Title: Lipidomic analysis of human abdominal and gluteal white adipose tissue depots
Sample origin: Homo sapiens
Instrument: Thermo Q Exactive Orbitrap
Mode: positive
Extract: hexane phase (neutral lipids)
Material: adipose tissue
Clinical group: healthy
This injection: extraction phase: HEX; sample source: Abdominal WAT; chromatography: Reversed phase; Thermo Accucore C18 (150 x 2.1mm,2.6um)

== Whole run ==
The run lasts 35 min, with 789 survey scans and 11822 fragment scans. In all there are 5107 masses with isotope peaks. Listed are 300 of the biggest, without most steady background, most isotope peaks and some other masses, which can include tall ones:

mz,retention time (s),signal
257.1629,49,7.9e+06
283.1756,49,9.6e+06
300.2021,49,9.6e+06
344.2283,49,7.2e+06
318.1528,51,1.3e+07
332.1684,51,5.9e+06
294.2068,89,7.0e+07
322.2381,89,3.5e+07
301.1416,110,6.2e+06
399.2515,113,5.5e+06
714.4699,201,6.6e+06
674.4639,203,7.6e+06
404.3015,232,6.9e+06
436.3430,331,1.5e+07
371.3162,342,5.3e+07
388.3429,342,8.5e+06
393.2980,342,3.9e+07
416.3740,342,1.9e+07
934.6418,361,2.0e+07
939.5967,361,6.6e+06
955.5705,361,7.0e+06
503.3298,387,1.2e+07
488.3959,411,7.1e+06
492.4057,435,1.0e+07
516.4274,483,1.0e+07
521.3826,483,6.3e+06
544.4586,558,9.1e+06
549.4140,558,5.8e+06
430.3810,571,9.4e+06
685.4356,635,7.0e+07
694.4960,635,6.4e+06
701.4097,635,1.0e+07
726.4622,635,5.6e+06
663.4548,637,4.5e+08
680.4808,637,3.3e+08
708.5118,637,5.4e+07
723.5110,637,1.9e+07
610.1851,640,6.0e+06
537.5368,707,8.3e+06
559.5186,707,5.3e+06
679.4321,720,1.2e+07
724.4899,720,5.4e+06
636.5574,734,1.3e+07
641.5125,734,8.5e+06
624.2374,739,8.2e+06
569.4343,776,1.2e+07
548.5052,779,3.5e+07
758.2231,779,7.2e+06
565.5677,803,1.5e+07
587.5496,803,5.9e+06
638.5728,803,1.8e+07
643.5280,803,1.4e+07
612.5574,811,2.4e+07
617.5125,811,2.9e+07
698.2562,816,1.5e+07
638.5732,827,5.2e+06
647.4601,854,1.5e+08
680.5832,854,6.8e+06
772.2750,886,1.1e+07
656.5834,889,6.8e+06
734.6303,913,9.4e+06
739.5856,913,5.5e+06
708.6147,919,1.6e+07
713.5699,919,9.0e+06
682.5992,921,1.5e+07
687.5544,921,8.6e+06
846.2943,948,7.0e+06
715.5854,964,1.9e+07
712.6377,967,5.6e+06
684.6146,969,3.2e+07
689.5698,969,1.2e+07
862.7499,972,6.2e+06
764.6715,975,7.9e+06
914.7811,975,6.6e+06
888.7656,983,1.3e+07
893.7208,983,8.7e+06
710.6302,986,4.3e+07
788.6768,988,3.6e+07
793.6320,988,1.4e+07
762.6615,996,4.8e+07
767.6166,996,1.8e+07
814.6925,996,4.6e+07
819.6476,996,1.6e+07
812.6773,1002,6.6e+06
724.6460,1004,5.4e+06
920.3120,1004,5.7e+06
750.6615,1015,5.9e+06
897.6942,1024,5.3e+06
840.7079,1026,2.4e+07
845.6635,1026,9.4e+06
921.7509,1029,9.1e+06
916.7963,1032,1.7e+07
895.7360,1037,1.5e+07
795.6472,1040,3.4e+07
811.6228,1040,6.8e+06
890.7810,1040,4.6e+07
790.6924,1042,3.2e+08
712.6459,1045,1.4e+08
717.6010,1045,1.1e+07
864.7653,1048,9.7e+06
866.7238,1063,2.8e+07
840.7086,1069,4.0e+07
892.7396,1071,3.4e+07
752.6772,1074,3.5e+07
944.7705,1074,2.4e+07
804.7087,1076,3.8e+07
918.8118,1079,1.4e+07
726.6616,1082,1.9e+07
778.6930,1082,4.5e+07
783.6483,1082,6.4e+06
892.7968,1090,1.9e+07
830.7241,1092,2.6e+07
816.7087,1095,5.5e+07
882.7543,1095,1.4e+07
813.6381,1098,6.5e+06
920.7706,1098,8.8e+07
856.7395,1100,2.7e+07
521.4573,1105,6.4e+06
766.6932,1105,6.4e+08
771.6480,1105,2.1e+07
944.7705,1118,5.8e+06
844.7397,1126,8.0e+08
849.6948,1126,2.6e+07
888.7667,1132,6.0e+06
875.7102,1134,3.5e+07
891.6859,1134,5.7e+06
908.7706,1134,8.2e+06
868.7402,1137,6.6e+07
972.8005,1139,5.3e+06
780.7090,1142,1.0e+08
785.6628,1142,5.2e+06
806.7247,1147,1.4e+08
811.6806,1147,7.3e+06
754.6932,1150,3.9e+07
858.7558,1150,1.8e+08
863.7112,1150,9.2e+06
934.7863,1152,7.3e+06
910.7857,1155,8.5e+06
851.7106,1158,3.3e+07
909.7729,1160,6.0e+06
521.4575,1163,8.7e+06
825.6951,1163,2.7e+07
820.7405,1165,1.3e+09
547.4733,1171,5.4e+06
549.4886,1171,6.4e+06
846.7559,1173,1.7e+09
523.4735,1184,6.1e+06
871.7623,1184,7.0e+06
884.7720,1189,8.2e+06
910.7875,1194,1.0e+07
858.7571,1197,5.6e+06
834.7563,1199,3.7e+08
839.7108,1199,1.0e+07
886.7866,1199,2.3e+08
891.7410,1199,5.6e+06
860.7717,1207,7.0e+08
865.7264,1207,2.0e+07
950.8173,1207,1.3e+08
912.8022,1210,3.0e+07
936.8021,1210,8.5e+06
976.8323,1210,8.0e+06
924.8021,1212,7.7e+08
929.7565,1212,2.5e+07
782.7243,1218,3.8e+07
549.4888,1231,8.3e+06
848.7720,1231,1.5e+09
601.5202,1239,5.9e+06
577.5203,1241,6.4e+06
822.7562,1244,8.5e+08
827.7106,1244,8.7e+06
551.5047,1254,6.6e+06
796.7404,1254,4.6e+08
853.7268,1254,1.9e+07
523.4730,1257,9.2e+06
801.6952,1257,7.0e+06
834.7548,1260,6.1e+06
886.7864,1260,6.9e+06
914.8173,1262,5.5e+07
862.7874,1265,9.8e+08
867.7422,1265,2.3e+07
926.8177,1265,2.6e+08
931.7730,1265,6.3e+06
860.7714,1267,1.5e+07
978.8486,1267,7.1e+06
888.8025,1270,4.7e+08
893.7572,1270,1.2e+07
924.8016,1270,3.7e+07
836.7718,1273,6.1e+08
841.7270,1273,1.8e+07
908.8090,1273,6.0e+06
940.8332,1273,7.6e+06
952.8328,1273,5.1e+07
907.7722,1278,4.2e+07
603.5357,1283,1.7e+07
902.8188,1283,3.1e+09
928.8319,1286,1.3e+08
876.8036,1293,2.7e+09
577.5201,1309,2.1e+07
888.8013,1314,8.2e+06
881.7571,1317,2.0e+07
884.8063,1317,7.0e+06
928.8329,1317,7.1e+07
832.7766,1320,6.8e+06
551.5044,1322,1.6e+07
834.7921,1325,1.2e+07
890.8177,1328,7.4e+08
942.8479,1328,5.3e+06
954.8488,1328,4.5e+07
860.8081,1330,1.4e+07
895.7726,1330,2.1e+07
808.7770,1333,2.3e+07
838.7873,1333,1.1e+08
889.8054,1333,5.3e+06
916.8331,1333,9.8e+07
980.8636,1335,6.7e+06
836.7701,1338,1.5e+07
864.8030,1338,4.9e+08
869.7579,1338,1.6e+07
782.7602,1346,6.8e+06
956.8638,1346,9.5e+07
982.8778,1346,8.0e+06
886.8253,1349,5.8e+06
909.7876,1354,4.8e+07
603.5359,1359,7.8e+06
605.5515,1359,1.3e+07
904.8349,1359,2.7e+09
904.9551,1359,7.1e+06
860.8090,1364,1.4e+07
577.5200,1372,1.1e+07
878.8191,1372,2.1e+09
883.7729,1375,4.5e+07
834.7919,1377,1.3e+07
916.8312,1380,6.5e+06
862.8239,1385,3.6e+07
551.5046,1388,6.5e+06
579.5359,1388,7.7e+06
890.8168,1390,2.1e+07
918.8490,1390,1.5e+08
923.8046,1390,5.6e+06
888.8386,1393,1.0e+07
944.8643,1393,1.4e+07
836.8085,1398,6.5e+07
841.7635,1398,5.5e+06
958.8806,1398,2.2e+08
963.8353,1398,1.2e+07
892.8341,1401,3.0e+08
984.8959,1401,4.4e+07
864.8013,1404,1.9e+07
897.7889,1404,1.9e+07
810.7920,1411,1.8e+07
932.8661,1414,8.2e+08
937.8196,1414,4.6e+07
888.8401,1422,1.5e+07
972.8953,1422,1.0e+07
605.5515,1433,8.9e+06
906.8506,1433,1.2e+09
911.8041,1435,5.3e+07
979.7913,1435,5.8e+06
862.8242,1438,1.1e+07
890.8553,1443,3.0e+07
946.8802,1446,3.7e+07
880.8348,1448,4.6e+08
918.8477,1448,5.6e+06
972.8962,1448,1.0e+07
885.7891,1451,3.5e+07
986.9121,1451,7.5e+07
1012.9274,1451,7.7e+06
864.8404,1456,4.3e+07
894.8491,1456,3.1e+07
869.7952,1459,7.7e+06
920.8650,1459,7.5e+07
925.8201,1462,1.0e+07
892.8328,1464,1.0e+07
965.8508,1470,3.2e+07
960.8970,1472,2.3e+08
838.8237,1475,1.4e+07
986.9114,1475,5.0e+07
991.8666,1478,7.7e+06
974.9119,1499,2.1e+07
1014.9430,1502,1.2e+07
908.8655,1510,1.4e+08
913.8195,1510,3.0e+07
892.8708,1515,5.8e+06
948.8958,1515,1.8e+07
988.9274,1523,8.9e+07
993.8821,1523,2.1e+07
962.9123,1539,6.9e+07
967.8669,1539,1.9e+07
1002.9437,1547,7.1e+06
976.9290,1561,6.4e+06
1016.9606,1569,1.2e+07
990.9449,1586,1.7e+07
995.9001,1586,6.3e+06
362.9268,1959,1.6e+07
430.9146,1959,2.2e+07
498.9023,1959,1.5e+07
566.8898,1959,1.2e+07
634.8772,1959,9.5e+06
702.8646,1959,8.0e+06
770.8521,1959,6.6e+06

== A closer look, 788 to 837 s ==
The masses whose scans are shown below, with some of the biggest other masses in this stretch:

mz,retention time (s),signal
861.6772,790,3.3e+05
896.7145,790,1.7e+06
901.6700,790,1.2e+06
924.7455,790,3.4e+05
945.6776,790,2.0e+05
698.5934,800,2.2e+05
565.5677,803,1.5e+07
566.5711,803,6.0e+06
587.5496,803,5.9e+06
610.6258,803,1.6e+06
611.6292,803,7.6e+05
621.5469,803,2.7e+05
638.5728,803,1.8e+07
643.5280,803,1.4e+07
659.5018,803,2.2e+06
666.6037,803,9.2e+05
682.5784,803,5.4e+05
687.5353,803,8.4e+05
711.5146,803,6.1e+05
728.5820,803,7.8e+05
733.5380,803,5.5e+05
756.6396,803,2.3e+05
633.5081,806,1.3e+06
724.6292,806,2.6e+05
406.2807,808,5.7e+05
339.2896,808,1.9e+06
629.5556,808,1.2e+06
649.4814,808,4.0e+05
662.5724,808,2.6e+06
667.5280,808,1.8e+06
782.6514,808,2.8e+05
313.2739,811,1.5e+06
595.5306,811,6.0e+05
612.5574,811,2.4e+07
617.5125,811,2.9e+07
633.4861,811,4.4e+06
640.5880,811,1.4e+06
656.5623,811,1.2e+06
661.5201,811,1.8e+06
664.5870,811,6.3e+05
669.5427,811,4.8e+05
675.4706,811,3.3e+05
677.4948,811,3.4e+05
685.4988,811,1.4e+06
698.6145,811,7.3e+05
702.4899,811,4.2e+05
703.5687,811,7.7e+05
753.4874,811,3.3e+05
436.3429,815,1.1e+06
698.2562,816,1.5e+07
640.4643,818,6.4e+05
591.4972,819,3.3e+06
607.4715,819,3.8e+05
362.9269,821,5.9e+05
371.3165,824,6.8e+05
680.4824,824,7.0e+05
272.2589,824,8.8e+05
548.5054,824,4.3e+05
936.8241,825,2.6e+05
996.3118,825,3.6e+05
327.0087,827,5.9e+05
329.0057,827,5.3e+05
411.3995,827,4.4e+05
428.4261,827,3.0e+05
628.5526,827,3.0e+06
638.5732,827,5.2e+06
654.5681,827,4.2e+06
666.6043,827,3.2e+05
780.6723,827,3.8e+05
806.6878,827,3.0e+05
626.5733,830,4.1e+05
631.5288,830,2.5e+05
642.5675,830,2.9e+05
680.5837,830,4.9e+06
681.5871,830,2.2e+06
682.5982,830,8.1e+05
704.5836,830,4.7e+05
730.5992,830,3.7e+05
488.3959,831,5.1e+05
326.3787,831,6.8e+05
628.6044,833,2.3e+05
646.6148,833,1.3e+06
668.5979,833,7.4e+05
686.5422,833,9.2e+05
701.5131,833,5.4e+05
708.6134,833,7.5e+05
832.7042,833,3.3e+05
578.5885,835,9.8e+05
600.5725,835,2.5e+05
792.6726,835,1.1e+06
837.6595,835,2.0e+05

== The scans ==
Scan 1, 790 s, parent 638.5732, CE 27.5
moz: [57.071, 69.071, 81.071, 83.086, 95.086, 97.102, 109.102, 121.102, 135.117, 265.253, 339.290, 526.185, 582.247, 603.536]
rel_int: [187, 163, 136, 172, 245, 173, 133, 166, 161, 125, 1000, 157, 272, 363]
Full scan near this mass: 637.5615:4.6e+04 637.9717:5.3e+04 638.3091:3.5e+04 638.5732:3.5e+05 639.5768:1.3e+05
The fragments point to diacylglycerol: DG 18:1_18:1, C39H72O5, [M+NH4]+.
Fragment ions: 57.071 C4H9+ | 69.071 C5H9+ | 81.071 C6H9+ | 83.086 C6H11+ | 95.086 C7H11+ | 97.102 C7H13+ | 109.102 C8H13+ | 339.290 C21H39O3+ | 603.536 C39H71O4+ (H2O + NH3 lost)

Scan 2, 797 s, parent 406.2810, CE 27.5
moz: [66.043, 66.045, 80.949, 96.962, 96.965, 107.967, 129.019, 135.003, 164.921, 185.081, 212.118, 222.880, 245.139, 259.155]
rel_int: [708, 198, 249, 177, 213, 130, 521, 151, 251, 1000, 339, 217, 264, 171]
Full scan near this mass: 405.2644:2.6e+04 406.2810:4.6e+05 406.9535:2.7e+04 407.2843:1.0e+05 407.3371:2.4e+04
Likely formula C20H36O7 ([M+NH4]+, ion C20H40NO7+). Some main peaks are unassigned, so the spectrum may be mixed.

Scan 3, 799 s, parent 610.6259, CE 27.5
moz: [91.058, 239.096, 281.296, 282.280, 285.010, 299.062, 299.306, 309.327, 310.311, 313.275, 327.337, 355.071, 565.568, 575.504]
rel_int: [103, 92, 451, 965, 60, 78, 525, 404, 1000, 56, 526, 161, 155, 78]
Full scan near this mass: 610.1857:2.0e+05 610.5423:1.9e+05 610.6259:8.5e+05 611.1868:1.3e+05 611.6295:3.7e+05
Candidate ion formulas, none certain: C38H80N3O2+ 0.68. Top candidate: [M+H]+ of C38H79N3O2. Under C38H80N3O2+: fragments: 565.568 C36H73N2O2+, 327.337 C20H43N2O+, 310.311 C20H40NO+, 309.327 C20H41N2+, 299.306 C18H39N2O+, 282.280 C18H36NO+, 281.296 C18H37N2+.

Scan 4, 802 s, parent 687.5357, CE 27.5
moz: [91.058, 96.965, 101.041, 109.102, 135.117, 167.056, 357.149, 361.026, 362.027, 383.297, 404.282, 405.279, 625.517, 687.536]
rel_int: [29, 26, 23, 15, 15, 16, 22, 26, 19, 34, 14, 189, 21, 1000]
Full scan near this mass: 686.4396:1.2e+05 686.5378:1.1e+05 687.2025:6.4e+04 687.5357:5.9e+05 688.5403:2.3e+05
Ion formula probably C41H76KO5+. Another ion of the same compound would help confirm this.

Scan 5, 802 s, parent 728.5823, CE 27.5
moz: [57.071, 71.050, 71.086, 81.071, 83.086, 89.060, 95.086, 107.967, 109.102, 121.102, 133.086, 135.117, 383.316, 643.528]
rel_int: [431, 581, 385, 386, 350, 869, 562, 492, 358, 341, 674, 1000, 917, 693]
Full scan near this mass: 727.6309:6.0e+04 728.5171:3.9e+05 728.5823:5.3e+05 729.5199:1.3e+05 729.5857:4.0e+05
Ion formula probably C45H78NO6+.
Fragment ions: 57.071 C4H9+ | 71.050 C4H7O+ | 71.086 C5H11+ | 81.071 C6H9+ | 83.086 C6H11+ | 95.086 C7H11+ | 109.102 C8H13+ | 383.316 C23H43O4+

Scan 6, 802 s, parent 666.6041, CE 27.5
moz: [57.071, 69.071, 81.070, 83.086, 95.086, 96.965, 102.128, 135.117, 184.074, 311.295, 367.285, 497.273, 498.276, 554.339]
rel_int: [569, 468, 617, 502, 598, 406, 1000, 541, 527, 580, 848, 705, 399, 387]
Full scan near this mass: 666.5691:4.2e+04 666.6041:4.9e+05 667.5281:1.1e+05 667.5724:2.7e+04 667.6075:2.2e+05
Fragments with one fitting formula: 102.128 C6H16N+, 95.086 C7H11+, 83.086 C6H11+, 81.070 C6H9+, 69.071 C5H9+, 57.071 C4H9+.

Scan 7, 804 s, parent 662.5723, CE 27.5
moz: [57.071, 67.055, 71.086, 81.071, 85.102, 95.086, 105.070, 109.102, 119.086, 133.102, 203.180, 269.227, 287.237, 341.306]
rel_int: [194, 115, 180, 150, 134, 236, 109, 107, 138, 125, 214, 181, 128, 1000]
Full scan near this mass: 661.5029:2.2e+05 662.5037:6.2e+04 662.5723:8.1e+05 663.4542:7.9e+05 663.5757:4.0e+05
C41H72O5, [M+NH4]+: DG 18:0_20:4 or an isomer (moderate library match).
Fragment ions: 95.086 C7H11+ | 105.070 C8H9+ | 109.102 C8H13+ | 119.086 C9H11+ | 133.102 C10H13+ | 203.180 C15H23+ | 269.227 C20H29+ | 287.237 C20H31O+ | 341.306 C21H41O3+

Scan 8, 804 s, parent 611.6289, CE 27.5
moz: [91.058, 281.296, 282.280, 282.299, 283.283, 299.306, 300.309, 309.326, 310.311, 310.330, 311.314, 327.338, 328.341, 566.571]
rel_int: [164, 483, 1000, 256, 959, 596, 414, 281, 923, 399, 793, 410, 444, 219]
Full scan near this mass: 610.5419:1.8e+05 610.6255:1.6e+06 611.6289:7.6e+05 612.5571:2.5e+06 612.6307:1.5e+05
Mass differences fit C2H7N to 566.571.

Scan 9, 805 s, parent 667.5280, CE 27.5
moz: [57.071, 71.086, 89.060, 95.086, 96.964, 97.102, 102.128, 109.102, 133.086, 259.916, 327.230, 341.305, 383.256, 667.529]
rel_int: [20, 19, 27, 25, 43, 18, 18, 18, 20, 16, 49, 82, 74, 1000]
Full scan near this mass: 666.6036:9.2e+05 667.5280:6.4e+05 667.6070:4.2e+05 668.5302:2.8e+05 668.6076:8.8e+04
Appears at about the same time as scan 7, and the two masses fit one molecule, C41H72O5, as [M+NH4]+ there and [M+Na]+ here. That would make the ion C41H72NaO5+.
Fragment ions: 57.071 C4H9+ | 71.086 C5H11+ | 95.086 C7H11+ | 97.102 C7H13+ | 109.102 C8H13+ | 327.230 C20H32NaO2+ | 341.305 C21H41O3+ | 667.529 C41H72NaO5+ (precursor)

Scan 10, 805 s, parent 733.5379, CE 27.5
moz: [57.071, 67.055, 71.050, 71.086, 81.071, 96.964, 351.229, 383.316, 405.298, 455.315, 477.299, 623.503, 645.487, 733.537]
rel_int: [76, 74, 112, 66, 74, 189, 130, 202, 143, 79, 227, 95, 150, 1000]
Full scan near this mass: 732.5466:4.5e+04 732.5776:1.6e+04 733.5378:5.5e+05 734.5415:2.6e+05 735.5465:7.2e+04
Ion formula probably C45H74NaO6+.
Fragment ions: 57.071 C4H9+ | 67.055 C5H7+ | 71.050 C4H7O+ | 71.086 C5H11+ | 81.071 C6H9+ | 455.315 C27H44NaO4+ | 477.299 C29H42NaO4+ | 623.503 C39H68NaO4+ | 645.487 C41H66NaO4+ (C4H8O2 lost) | 733.537 C45H74NaO6+ (precursor)

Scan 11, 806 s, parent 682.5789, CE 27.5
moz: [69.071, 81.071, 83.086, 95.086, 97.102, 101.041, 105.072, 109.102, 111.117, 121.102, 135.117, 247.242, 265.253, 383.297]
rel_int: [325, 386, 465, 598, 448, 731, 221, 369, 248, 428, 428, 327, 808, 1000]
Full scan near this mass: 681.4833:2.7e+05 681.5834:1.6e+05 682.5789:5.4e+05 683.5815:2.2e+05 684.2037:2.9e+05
Fragments with one fitting formula: 111.117 C8H15+, 109.102 C8H13+, 97.102 C7H13+, 95.086 C7H11+, 83.086 C6H11+, 81.071 C6H9+, 69.071 C5H9+.

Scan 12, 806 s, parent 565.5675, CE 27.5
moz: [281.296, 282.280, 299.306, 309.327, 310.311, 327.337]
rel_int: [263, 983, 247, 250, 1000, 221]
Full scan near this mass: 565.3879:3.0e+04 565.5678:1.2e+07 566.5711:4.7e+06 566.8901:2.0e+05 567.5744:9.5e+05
Likely N-[2-(hexadecanoylamino)ethyl]octadecanamide, CCCCCCCCCCCCCCCCCC(=O)NCCNC(=O)CCCCCCCCCCCCCCC or a close isomer (C36H72N2O2, [M+H]+).
Fragment ions: 281.296 C18H37N2+ | 282.280 C18H36NO+ | 299.306 C18H39N2O+ | 309.327 C20H41N2+ | 310.311 C20H40NO+ | 327.337 C20H43N2O+

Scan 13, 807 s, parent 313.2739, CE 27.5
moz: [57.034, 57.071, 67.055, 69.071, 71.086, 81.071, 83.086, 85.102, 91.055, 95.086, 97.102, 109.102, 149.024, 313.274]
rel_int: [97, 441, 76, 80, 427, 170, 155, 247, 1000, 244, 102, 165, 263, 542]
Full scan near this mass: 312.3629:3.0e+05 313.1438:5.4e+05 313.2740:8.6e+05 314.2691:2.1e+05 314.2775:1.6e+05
The ion is C19H37O3+. May be an in-source fragment.
Fragment ions: 57.034 C3H5O+ | 57.071 C4H9+ | 67.055 C5H7+ | 69.071 C5H9+ | 71.086 C5H11+ | 81.071 C6H9+ | 83.086 C6H11+ | 85.102 C6H13+ | 91.055 C7H7+ | 95.086 C7H11+ | 97.102 C7H13+ | 109.102 C8H13+ | 313.274 C19H37O3+ (precursor)

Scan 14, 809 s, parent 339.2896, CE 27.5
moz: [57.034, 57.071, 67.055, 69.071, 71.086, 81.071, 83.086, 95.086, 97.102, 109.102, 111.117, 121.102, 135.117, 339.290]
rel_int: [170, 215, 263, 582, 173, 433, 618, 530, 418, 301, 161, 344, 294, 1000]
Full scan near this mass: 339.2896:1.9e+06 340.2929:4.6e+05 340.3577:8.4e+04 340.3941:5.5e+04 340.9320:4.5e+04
The ion is C21H39O3+. Class: Glycerolipids. May be an in-source fragment.
Fragment ions: 57.034 C3H5O+ | 57.071 C4H9+ | 67.055 C5H7+ | 69.071 C5H9+ | 71.086 C5H11+ | 81.071 C6H9+ | 83.086 C6H11+ | 95.086 C7H11+ | 97.102 C7H13+ | 109.102 C8H13+ | 111.117 C8H15+ | 339.290 C21H39O3+ (precursor)

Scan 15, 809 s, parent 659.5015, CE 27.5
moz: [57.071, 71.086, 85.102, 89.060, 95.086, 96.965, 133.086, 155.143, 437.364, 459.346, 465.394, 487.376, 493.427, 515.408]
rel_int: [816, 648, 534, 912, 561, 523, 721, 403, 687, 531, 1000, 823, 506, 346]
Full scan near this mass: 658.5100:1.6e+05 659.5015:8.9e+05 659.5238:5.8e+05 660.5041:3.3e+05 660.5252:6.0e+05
This mass peaks at the same time as that of scan 1, and the two masses fit one molecule, C39H72O5, as [M+NH4]+ there and [M+K]+ here. That would make the ion C39H72KO5+.
Fragment ions: 57.071 C4H9+ | 71.086 C5H11+ | 85.102 C6H13+ | 95.086 C7H11+ | 155.143 C10H19O+ | 437.364 C27H49O4+ | 465.394 C29H53O4+ | 493.427 C31H57O4+

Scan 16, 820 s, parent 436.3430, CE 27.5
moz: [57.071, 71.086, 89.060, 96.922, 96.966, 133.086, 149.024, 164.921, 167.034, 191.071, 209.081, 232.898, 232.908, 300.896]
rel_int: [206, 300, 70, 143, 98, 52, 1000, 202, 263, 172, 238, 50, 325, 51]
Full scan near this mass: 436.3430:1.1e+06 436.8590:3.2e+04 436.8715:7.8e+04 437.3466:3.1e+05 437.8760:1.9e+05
Tentatively Diisononyl phthalate, CC(C)CCCCCCOC(=O)c1ccccc1C(=O)OCCCCCCC(C)C or a related isomer (C26H42O4, [M+NH4]+).
Fragment ions: 57.071 C4H9+ | 71.086 C5H11+ | 149.024 C8H5O3+ | 167.034 C8H7O4+ | 191.071 C11H11O3+ | 209.081 C11H13O4+
Structure candidates for C26H42O4 [M+NH4]+, most likely first: 0.27 Diisononyl phthalate, CC(C)CCCCCCOC(=O)c1ccccc1C(=O)OCCCCCCC(C)C | 0.03 3-O-pentadecyl 1-O-propyl benzene-1,3-dicarboxylate, CCCCCCCCCCCCCCCOC(=O)c1cccc(C(=O)OCCC)c1 | 0.03 Dinonyl phthalate, CCCCCCCCCOC(=O)c1ccccc1C(=O)OCCCCCCCCC | 0.03 Octyl decyl phthalate, CCCCCCCCCCOC(=O)c1ccccc1C(=O)OCCCCCCCC | 0.64 none of these

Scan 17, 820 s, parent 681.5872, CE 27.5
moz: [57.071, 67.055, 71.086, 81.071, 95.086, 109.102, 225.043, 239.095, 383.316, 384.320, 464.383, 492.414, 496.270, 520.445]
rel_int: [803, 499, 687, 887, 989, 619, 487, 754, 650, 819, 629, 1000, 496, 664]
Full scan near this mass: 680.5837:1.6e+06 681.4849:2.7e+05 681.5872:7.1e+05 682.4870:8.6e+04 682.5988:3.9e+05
The ion is C41H78NO6+. The selected precursor is its M+1 isotope peak.

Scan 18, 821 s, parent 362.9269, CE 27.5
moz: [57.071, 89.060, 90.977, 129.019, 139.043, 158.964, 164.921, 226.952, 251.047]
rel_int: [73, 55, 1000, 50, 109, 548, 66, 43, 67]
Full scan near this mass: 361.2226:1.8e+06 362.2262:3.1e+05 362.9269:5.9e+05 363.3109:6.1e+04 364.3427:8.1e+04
Reads as salt cluster ion.

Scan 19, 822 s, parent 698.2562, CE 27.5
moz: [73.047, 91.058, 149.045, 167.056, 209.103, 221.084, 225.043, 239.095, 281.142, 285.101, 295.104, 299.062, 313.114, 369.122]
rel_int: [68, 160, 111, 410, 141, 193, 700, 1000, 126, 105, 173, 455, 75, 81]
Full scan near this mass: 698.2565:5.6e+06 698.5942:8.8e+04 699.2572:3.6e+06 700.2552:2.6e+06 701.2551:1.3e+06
Reads as siloxane background ion.

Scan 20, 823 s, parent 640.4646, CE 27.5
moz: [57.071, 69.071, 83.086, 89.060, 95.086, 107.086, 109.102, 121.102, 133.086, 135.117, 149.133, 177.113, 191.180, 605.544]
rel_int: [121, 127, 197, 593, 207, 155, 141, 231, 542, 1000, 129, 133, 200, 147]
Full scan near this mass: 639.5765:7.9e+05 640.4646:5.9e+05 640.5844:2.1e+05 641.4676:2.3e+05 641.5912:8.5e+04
Ion formula probably C32H66NO11+. This spectrum alone may not be enough to confirm it.
Fragment ions: 57.071 C4H9+ | 69.071 C5H9+ | 83.086 C6H11+ | 89.060 C4H9O2+ | 95.086 C7H11+ | 107.086 C8H11+ | 109.102 C8H13+ | 133.086 C6H13O3+ | 177.113 C8H17O4+ | 191.180 C14H23+

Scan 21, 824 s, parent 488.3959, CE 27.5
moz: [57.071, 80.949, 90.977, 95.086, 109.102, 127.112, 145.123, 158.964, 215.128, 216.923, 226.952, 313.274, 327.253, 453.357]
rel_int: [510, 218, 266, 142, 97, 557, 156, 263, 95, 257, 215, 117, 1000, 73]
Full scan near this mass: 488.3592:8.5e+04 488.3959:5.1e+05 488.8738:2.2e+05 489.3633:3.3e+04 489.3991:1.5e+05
Ion formula probably C27H54NO6+.
Fragment ions: 57.071 C4H9+ | 95.086 C7H11+ | 109.102 C8H13+ | 127.112 C8H15O+ | 145.123 C8H17O2+ | 215.128 C11H19O4+ | 327.253 C19H35O4+

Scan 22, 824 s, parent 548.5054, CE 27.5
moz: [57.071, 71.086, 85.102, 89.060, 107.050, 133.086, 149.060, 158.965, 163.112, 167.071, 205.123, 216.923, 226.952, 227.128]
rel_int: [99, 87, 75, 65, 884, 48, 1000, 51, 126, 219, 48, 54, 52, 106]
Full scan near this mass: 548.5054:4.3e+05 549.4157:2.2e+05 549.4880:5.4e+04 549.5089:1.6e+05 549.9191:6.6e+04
Likely Irganox 1076, CCCCCCCCCCCCCCCCCCOC(=O)CCc1cc(C(C)(C)C)c(O)c(C(C)(C)C)c1 or a close isomer (C35H62O3, [M+NH4]+).
Fragment ions: 57.071 C4H9+ | 71.086 C5H11+ | 85.102 C6H13+ | 107.050 C7H7O+ | 149.060 C9H9O2+ | 163.112 C11H15O+ | 167.071 C9H11O3+ | 205.123 C13H17O2+

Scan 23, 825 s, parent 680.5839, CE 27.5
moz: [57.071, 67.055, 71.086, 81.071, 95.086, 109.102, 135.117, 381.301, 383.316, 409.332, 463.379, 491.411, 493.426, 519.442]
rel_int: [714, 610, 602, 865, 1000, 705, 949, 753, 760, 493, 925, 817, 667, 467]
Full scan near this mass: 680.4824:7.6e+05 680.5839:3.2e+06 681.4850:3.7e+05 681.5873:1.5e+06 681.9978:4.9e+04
[M+NH4]+ of TG 38:2, C41H74O6 (rule-based lipid annotation).
Fragment ions: 57.071 C4H9+ | 67.055 C5H7+ | 71.086 C5H11+ | 81.071 C6H9+ | 95.086 C7H11+ | 109.102 C8H13+ | 381.301 C23H41O4+ | 383.316 C23H43O4+ | 409.332 C25H45O4+ | 463.379 C29H51O4+ | 491.411 C31H55O4+ | 493.426 C31H57O4+ | 519.442 C33H59O4+

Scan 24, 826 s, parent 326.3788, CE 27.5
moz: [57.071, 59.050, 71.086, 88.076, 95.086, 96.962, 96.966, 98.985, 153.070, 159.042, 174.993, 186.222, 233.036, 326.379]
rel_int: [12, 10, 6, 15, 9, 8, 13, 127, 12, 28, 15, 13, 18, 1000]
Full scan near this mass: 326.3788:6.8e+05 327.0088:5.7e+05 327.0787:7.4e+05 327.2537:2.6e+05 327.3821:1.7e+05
Ion formula probably C22H48N+.

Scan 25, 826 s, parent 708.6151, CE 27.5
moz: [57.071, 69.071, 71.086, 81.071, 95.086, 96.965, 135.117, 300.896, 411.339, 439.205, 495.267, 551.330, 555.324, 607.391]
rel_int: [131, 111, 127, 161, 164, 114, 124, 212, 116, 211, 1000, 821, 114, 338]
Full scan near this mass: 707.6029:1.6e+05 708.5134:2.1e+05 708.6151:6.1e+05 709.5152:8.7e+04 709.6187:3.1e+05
Ion formula probably C43H82NO6+. Some main peaks are unassigned, so the spectrum may be mixed.

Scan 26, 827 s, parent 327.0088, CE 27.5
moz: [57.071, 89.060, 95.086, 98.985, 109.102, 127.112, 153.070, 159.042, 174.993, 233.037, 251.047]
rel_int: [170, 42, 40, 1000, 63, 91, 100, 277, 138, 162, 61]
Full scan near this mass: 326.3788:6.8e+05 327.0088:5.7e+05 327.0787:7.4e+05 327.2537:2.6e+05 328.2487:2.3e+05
Ion formula probably C9H19Cl3O4P+. The spectrum may be mixed.

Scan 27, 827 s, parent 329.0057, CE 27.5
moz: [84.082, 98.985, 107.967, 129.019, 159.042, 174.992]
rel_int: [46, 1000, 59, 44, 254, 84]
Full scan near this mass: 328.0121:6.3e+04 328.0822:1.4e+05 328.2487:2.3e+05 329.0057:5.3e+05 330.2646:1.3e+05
Ion formula probably C9H19Cl3O4P+. The selected precursor is its M+2 isotope peak.

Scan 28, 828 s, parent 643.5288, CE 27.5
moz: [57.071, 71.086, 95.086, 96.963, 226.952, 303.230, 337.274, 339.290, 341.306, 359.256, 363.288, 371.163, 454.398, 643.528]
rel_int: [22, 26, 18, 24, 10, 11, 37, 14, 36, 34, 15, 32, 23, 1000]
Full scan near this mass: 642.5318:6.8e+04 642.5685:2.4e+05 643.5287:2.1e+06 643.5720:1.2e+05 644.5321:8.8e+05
This mass peaks at the same time as that of scan 1, and together they fit one molecule, C39H72O5, as [M+NH4]+ there and [M+Na]+ here. That would make the ion C39H72NaO5+.
Fragment ions: 57.071 C4H9+ | 71.086 C5H11+ | 95.086 C7H11+ | 303.230 C18H32NaO2+ | 337.274 C21H37O3+ | 339.290 C21H39O3+ | 341.306 C21H41O3+ | 363.288 C21H40NaO3+ | 643.528 C39H72NaO5+ (precursor)

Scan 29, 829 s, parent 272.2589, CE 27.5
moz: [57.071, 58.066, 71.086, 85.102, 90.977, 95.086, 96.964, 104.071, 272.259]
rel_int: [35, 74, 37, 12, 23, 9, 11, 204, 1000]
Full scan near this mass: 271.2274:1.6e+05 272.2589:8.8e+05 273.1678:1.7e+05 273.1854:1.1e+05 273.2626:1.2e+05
Tentatively 2-(Dodecyldimethylammonio)acetate, CCCCCCCCCCCC[N+](C)(C)CC(=O)[O-] or a related isomer (C16H33NO2, [M+H]+).
Fragment ions: 57.071 C4H9+ | 58.066 C3H8N+ | 71.086 C5H11+ | 85.102 C6H13+ | 95.086 C7H11+ | 104.071 C4H10NO2+ | 272.259 C16H34NO2+ (precursor)

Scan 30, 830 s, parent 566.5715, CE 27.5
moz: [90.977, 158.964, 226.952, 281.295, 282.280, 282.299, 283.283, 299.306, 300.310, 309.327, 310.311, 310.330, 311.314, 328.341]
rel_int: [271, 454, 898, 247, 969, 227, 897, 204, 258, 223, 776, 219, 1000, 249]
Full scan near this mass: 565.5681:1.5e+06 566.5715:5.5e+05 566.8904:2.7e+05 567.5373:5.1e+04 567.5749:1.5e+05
The ion is C36H73N2O2+. The selected precursor is its M+1 isotope peak.

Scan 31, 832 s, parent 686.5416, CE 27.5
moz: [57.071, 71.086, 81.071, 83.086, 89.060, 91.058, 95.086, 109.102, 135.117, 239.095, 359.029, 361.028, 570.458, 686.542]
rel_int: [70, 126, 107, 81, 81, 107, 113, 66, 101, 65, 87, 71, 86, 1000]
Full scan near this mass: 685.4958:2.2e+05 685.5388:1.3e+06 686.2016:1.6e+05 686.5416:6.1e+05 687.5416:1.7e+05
Ion formula probably C41H74NaO6+.

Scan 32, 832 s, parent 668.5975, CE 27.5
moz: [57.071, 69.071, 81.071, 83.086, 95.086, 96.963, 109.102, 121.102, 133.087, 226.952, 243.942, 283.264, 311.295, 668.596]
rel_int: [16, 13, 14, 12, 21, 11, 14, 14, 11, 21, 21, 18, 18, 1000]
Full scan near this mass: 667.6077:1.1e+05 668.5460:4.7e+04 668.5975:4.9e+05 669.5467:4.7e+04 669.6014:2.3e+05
[M+Na]+ of Cer 42:3;O2, C42H79NO3. Another ion of the same compound would help confirm this.
Fragment ions: 57.071 C4H9+ | 69.071 C5H9+ | 81.071 C6H9+ | 83.086 C6H11+ | 95.086 C7H11+ | 109.102 C8H13+ | 283.264 C18H35O2+ | 311.295 C20H39O2+ | 668.596 C42H79NNaO3+ (precursor)

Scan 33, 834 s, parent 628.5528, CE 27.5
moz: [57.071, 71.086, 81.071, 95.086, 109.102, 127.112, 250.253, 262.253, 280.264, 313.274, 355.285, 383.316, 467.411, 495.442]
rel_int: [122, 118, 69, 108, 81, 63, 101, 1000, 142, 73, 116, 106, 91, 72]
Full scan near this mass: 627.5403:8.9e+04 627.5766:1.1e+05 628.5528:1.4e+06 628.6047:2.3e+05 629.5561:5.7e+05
The ion is C37H74NO6+.
Fragment ions: 57.071 C4H9+ | 71.086 C5H11+ | 81.071 C6H9+ | 95.086 C7H11+ | 109.102 C8H13+ | 127.112 C8H15O+ | 250.253 C17H32N+ | 262.253 C18H32N+ | 280.264 C18H34NO+ | 313.274 C19H37O3+ | 355.285 C21H39O4+ | 383.316 C23H43O4+ | 467.411 C29H55O4+ | 495.442 C31H59O4+

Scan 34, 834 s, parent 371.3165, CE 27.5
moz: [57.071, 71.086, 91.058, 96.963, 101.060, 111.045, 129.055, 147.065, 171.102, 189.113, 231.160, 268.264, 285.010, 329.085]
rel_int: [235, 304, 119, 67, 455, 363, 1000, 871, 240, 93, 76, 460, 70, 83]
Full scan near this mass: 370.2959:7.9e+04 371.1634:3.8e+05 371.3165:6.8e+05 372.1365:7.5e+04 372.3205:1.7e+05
Tentatively Di(2-ethylhexyl) adipate, CCCCC(CC)COC(=O)CCCCC(=O)OCC(CC)CCCC (C22H42O4, [M+H]+).
Fragment ions: 57.071 C4H9+ | 71.086 C5H11+ | 101.060 C5H9O2+ | 111.045 C6H7O2+ | 129.055 C6H9O3+ | 147.065 C6H11O4+ | 171.102 C9H15O3+ | 189.113 C9H17O4+ | 231.160 C12H23O4+
Structure candidates for C22H42O4 [M+H]+, most likely first: 0.67 Di(2-ethylhexyl) adipate, CCCCC(CC)COC(=O)CCCCC(=O)OCC(CC)CCCC | 0.08 Dioctyl adipate, CCCCCCCCOC(=O)CCCCC(=O)OCCCCCCCC | 0.25 none of these

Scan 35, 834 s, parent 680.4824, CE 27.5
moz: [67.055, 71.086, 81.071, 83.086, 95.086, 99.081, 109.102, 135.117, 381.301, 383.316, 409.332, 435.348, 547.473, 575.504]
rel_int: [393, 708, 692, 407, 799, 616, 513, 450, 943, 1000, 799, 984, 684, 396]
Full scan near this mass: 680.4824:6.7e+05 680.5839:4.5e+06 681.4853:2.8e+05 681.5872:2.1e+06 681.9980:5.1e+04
The ion is C42H67NO4P+. Another ion of the same compound would help confirm this. The spectrum may be mixed.
Fragment ions: 67.055 C5H7+ | 71.086 C5H11+ | 81.071 C6H9+ | 83.086 C6H11+ | 95.086 C7H11+ | 99.081 C6H11O+ | 109.102 C8H13+

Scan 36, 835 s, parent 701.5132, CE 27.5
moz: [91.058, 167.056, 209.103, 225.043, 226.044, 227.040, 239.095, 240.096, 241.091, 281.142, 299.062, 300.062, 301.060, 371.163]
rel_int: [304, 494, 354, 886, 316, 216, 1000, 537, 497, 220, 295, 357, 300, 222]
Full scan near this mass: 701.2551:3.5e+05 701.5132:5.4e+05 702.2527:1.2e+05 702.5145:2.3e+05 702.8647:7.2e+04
Elutes with scan 23, and together they fit one molecule, C41H74O6, as [M+NH4]+ there and [M+K]+ here. So this ion is probably C41H74KO6+.

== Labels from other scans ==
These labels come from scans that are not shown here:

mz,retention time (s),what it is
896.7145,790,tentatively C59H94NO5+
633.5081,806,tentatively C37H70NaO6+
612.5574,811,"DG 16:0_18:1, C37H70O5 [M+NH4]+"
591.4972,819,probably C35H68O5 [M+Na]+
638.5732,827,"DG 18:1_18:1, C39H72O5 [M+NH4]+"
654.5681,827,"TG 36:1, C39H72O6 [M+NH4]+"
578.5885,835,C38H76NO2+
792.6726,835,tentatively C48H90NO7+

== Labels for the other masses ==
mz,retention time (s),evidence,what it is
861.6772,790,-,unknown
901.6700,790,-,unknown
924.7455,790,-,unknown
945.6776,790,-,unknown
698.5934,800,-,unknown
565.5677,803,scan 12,"likely N-[2-(hexadecanoylamino)ethyl]octadecanamide or an isomer, C36H72N2O2 [M+H]+, usually a lab contaminant"
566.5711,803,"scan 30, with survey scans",probably an isotope peak of 565.5677
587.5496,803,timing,"probably [M+Na]+ of the molecule that gives 565.5677 (likely N-[2-(hexadecanoylamino)ethyl]octadecanamide or an isomer), usually a lab contaminant"
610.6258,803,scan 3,unknown
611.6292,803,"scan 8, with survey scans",probably an isotope peak of 610.6258
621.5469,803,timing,probably [M+H]+ of the molecule that gives 638.5728 (DG 18:1_18:1)
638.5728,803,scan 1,"DG 18:1_18:1, C39H72O5 [M+NH4]+"
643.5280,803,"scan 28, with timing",probably [M+Na]+ of the molecule that gives 638.5728 (DG 18:1_18:1)
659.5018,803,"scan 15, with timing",probably [M+K]+ of the molecule that gives 638.5728 (DG 18:1_18:1)
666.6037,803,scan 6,unknown
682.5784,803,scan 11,unknown
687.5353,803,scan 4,tentatively C41H76KO5+
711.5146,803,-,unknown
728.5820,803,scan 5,tentatively C45H78NO6+
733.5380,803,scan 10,tentatively C45H74NaO6+
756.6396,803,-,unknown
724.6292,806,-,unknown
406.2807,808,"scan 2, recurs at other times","probably C20H36O7 [M+NH4]+ (the spectrum may be mixed) (perhaps background, or a peak's tail)"
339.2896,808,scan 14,C21H39O3+
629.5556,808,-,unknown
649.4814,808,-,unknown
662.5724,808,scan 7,"tentatively DG 18:0_20:4 or an isomer, C41H72O5 [M+NH4]+"
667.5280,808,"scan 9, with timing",probably [M+Na]+ of the molecule that gives 662.5724 (tentatively DG 18:0_20:4 or an isomer)
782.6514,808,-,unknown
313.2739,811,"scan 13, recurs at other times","C19H37O3+ (perhaps background, or a peak's tail)"
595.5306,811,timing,probably [M+H]+ of the molecule that gives 612.5574 (DG 16:0_18:1)
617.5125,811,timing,probably [M+Na]+ of the molecule that gives 612.5574 (DG 16:0_18:1)
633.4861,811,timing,probably [M+K]+ of the molecule that gives 612.5574 (DG 16:0_18:1)
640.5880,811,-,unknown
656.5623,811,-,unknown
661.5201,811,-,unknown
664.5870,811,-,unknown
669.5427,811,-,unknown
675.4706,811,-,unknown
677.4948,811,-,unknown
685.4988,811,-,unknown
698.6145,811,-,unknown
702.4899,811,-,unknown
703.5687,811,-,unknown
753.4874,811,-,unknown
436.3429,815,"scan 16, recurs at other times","tentatively Diisononyl phthalate or an isomer, C26H42O4 [M+NH4]+, usually a lab contaminant (perhaps background, or a peak's tail)"
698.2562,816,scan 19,probably a siloxane background ion
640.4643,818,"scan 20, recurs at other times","tentatively C32H66NO11+ (perhaps background, or a peak's tail)"
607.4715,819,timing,probably [M+K]+ of the molecule that gives 591.4972 (C35H68O5)
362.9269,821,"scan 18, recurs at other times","probably a salt cluster ion (perhaps background, or a peak's tail)"
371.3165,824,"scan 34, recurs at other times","tentatively Di(2-ethylhexyl) adipate, C22H42O4 [M+H]+, usually a lab contaminant (perhaps background, or a peak's tail)"
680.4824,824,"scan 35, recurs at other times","probably C42H67NO4P+ (the spectrum may be mixed) (perhaps background, or a peak's tail)"
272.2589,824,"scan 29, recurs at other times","tentatively 2-(Dodecyldimethylammonio)acetate or an isomer, C16H33NO2 [M+H]+, usually a lab contaminant (perhaps background, or a peak's tail)"
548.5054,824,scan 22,"likely Irganox 1076 or an isomer, C35H62O3 [M+NH4]+, usually a lab contaminant"
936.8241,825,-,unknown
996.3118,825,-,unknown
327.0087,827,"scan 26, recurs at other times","tentatively C9H19Cl3O4P+ (the spectrum may be mixed) (perhaps background, or a peak's tail)"
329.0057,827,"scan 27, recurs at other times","perhaps an isotope peak of C9H19Cl3O4P+ (perhaps background, or a peak's tail)"
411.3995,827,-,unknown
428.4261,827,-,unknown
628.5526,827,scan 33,C37H74NO6+
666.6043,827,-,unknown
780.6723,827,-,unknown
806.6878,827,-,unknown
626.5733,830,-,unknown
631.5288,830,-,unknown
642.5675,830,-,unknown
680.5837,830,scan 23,"TG 38:2, C41H74O6 [M+NH4]+"
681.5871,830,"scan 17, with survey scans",probably an isotope peak of 680.5837
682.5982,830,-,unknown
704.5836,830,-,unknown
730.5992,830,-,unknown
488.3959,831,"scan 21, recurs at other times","tentatively C27H54NO6+ (perhaps background, or a peak's tail)"
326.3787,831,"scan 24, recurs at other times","tentatively C22H48N+ (perhaps background, or a peak's tail)"
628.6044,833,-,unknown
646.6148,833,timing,probably [M+H]+ of the molecule that gives 668.5979 (likely Cer 42:3;O2)
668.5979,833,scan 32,"likely Cer 42:3;O2, C42H79NO3 [M+Na]+"
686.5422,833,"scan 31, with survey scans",probably an isotope peak of 685.5391
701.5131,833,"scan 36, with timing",probably [M+K]+ of the molecule that gives 680.5837 (TG 38:2)
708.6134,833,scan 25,tentatively C43H82NO6+ (the spectrum may be mixed)
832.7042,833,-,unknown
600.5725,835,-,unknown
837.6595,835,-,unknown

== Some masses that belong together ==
- At 803 s, 4 masses probably come from one molecule, DG 18:1_18:1 (C39H72O5): 638.5728 [M+NH4]+, 621.5469 [M+H]+, 643.5280 [M+Na]+ and 659.5018 [M+K]+.
- At 803 s, 2 masses probably come from one molecule, likely N-[2-(hexadecanoylamino)ethyl]octadecanamide or an isomer (C36H72N2O2), usually a lab contaminant: 565.5677 [M+H]+ and 587.5496 [M+Na]+.
- At 808 s, 2 masses probably come from one molecule, tentatively DG 18:0_20:4 or an isomer (C41H72O5): 662.5724 [M+NH4]+ and 667.5280 [M+Na]+.
- At 811 s, 4 masses probably come from one molecule, DG 16:0_18:1 (C37H70O5): 612.5574 [M+NH4]+, 595.5306 [M+H]+, 617.5125 [M+Na]+ and 633.4861 [M+K]+.
- At 819 s, 2 masses probably come from one molecule, C35H68O5: 591.4972 [M+Na]+ and 607.4715 [M+K]+.
- At 830 s, 2 masses probably come from one molecule, TG 38:2 (C41H74O6): 680.5837 [M+NH4]+ and 701.5131 [M+K]+.
- At 833 s, 2 masses probably come from one molecule, likely Cer 42:3;O2 (C42H79NO3): 668.5979 [M+Na]+ and 646.6148 [M+H]+.